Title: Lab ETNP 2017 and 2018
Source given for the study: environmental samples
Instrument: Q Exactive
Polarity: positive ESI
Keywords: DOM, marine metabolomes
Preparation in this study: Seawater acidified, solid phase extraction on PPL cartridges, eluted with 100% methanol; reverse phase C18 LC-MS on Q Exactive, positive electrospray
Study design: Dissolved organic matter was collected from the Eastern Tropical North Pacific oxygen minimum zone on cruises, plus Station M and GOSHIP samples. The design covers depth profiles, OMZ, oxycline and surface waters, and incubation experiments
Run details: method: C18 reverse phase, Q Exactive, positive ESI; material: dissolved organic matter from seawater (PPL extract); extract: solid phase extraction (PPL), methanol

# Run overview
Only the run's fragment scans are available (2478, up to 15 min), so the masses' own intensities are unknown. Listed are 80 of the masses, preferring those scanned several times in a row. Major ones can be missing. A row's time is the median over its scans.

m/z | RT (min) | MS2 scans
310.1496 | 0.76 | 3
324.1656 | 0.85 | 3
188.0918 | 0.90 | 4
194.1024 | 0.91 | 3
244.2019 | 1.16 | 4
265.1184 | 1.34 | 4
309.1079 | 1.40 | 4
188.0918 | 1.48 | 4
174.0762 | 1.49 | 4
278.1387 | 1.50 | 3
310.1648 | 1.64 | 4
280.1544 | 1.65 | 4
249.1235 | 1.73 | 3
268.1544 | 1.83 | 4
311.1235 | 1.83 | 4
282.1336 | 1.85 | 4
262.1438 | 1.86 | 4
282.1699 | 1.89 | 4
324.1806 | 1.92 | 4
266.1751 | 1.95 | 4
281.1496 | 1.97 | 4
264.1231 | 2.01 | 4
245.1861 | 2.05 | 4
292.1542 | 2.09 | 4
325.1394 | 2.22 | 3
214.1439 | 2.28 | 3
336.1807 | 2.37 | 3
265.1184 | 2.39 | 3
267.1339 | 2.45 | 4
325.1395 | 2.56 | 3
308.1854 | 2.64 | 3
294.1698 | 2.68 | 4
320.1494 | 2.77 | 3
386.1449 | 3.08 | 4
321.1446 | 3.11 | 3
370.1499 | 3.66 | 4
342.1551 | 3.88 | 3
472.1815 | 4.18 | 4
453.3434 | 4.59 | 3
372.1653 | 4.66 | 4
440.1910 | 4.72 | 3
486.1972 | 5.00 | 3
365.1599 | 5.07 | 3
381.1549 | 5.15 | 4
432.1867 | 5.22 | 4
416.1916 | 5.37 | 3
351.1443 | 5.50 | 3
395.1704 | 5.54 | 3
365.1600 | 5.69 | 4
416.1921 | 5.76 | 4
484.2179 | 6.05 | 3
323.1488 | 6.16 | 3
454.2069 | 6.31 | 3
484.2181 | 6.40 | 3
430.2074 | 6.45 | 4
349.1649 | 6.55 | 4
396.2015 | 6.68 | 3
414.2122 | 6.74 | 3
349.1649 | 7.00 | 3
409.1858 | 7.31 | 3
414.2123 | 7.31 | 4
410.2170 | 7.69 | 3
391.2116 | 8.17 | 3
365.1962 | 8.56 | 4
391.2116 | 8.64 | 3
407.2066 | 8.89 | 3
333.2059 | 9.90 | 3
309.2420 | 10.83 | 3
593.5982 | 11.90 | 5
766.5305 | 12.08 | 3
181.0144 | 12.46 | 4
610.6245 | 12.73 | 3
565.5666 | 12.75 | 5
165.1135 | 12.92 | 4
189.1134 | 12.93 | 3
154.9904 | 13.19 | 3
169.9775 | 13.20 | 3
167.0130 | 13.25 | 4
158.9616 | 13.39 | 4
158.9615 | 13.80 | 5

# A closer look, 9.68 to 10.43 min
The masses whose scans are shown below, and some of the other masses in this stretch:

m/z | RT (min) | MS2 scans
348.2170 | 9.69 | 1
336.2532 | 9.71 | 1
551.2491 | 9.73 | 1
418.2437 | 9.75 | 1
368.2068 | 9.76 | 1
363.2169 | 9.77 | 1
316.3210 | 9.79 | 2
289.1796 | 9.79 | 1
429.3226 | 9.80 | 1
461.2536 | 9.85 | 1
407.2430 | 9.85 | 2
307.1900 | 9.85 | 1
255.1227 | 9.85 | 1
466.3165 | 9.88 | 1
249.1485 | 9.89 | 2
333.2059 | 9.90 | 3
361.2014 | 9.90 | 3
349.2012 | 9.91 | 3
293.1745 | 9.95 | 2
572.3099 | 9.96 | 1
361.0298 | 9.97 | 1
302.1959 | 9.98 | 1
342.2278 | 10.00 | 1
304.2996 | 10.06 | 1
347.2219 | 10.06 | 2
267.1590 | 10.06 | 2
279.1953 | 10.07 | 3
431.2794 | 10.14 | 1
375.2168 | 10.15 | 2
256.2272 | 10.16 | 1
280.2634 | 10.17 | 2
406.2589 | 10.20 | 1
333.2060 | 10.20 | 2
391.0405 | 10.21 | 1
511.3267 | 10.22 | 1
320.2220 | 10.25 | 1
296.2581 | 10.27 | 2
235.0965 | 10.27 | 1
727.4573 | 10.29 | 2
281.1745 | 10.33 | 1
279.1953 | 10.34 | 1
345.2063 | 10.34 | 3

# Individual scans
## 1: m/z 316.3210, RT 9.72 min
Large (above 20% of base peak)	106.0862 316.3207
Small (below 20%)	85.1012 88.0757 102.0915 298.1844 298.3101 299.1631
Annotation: The ion is C19H42NO2+. Estimated probability 1.00.

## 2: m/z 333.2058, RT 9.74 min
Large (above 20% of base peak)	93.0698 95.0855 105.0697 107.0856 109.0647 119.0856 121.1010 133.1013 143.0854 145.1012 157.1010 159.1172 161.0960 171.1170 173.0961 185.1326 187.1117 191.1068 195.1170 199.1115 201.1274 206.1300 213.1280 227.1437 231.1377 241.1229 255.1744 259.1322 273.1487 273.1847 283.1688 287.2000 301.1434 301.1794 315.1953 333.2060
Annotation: The ion is C20H29O4+. Estimated probability 0.99.

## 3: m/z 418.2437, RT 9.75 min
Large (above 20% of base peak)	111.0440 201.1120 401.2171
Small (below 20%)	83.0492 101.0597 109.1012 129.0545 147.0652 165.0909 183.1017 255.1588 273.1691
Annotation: The ion is C20H36NO8+. Estimated probability 1.00.

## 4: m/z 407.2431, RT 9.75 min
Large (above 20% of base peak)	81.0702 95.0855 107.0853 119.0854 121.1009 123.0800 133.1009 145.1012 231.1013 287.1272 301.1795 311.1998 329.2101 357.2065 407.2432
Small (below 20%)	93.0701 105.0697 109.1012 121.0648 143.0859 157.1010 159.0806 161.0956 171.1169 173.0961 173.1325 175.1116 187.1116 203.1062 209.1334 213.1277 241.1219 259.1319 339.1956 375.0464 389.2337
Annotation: Ion C23H35O6+, likely [M+H]+ of C23H34O6; structure open. Estimated probability 0.88.

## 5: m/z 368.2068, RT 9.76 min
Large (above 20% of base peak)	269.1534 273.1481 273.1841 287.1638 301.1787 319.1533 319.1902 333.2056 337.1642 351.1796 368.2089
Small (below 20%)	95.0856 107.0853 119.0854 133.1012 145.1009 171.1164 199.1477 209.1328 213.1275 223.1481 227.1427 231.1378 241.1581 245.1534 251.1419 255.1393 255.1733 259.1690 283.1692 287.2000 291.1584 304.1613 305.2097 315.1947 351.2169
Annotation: Ion C19H30NO6+, likely [M+NH4]+ of C19H26O6; structure open. Estimated probability 0.95.

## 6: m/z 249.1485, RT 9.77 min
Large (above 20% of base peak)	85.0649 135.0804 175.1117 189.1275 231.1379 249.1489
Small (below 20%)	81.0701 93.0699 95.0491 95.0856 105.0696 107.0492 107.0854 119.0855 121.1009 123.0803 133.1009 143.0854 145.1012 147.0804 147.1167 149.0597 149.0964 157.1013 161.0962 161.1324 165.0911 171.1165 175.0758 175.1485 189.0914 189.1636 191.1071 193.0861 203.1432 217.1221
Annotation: The ion is C15H21O3+. Estimated probability 1.00.

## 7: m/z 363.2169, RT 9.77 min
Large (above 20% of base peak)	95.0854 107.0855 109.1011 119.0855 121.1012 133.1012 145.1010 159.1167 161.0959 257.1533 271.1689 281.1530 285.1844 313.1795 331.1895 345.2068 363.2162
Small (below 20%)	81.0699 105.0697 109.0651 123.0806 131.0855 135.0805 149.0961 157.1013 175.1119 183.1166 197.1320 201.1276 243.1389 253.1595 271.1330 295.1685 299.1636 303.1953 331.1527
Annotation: The ion is C21H31O5+. Estimated probability 1.00.

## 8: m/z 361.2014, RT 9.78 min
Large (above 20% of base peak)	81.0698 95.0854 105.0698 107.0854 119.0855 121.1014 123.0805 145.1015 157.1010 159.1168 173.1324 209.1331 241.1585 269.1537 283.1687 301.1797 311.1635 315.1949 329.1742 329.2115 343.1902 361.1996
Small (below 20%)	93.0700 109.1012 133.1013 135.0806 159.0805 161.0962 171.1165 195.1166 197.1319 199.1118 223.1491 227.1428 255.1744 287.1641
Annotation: The ion is C21H29O5+. Estimated probability 1.00.

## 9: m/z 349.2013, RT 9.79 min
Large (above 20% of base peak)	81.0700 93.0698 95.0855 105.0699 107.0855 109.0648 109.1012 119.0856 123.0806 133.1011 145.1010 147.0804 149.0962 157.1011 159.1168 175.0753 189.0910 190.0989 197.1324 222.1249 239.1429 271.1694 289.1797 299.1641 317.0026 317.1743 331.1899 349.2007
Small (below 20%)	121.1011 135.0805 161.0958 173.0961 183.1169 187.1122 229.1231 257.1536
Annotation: The ion is C20H29O5+. Estimated probability 0.99.

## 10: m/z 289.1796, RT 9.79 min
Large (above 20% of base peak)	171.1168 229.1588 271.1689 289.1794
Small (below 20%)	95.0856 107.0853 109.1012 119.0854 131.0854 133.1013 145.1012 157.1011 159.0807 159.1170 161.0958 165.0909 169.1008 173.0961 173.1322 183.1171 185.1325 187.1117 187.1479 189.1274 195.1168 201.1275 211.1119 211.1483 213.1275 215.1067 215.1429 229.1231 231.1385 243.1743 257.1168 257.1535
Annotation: The ion is C18H25O3+. Estimated probability 0.99.

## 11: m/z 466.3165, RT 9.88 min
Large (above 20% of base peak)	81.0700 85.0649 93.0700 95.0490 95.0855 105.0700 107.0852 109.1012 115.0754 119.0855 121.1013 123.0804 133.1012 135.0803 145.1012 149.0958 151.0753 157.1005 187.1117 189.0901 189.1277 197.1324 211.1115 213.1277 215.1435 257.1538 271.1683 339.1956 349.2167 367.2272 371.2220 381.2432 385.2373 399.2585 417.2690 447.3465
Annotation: Ion C26H44NO6+, likely [M+NH4]+ of C26H40O6; structure open. Estimated probability 0.93.

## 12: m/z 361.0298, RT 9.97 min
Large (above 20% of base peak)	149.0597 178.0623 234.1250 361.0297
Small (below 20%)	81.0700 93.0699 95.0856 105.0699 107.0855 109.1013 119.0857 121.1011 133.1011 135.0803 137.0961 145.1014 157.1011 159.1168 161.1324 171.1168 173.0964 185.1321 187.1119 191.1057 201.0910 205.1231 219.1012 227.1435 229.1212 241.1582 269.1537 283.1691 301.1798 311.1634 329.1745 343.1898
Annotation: Low-mass fragments fit 159.1168 C12H15+, 157.1011 C12H13+, 133.1011 C10H13+, 121.1011 C9H13+, 119.0857 C9H11+.

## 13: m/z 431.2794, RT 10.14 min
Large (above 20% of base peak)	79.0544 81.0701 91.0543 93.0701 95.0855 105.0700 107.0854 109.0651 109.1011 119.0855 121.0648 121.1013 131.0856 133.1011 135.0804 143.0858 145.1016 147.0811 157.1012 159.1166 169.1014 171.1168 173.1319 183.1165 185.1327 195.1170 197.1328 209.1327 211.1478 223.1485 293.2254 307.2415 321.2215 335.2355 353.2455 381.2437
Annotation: Ion C26H39O5+, likely [M+H]+ of C26H38O5; structure open. Estimated probability 0.83.

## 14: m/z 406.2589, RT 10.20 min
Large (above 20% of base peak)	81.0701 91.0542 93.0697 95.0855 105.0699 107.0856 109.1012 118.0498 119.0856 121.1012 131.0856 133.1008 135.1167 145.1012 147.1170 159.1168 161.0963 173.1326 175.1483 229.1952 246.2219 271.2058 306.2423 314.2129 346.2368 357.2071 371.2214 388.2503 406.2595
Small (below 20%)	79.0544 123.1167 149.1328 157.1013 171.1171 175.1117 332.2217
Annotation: The ion is C23H36NO5+. Estimated probability 1.00.

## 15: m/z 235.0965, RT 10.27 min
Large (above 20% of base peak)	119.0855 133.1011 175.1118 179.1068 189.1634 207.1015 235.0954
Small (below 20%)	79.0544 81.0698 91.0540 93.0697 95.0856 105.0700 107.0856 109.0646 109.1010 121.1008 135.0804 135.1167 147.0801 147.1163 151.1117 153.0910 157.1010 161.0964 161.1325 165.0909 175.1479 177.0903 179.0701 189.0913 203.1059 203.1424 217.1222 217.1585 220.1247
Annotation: The ion is C13H15O4+. Estimated probability 1.00.

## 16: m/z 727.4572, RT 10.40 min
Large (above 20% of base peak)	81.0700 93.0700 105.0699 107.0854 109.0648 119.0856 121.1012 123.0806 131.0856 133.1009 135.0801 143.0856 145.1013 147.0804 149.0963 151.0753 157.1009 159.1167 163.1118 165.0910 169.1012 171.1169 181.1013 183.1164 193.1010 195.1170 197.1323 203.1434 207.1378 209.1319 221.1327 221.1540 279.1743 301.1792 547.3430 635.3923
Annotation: Low-mass fragments fit 149.0963 C10H13O+, 121.1012 C9H13+, 119.0856 C9H11+, 107.0854 C8H11+, 105.0699 C8H9+. Formula candidates: C46H63O7+, score 0.52. Top candidate: [M+H]+ of C46H62O7.

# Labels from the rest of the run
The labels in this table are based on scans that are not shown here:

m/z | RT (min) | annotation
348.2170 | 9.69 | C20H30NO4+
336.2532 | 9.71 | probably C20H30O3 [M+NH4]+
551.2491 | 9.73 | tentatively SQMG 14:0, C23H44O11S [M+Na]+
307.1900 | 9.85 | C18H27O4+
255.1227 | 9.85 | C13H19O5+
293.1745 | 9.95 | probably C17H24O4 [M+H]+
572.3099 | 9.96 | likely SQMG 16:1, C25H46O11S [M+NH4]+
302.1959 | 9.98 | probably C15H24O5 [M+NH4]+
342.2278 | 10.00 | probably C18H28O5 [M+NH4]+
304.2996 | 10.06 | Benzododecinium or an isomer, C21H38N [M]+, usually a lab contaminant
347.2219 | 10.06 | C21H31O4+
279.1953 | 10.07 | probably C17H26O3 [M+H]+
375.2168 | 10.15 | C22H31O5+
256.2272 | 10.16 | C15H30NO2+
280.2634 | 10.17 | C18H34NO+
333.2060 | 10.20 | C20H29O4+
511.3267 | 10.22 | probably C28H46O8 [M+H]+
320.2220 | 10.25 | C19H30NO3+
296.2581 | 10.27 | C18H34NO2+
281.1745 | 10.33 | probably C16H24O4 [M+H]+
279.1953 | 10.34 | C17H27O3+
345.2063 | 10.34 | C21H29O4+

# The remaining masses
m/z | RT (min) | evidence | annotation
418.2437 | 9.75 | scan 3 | C20H36NO8+
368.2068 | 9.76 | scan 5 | probably C19H26O6 [M+NH4]+
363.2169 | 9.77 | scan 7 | C21H31O5+
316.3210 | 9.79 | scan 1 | C19H42NO2+
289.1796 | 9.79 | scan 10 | C18H25O3+
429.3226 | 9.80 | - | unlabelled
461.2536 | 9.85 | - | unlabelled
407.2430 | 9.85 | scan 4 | probably C23H34O6 [M+H]+
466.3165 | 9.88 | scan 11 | probably C26H40O6 [M+NH4]+
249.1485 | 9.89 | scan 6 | C15H21O3+
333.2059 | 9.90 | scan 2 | C20H29O4+
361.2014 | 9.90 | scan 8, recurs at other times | C21H29O5+ (perhaps background, or a peak's tail)
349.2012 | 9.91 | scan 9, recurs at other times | C20H29O5+ (perhaps background, or a peak's tail)
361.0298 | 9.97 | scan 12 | unlabelled
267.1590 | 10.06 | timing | probably [M+H-H2O]+ of the molecule that gives 302.1959 (C15H24O5)
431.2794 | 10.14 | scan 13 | probably C26H38O5 [M+H]+
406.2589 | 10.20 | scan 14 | C23H36NO5+
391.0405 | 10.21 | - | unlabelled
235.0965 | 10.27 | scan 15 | C13H15O4+
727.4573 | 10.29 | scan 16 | unlabelled

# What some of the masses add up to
- At 9.98 min, 2 masses probably come from one molecule, C15H24O5: 302.1959 [M+NH4]+ and 267.1590 [M+H-H2O]+.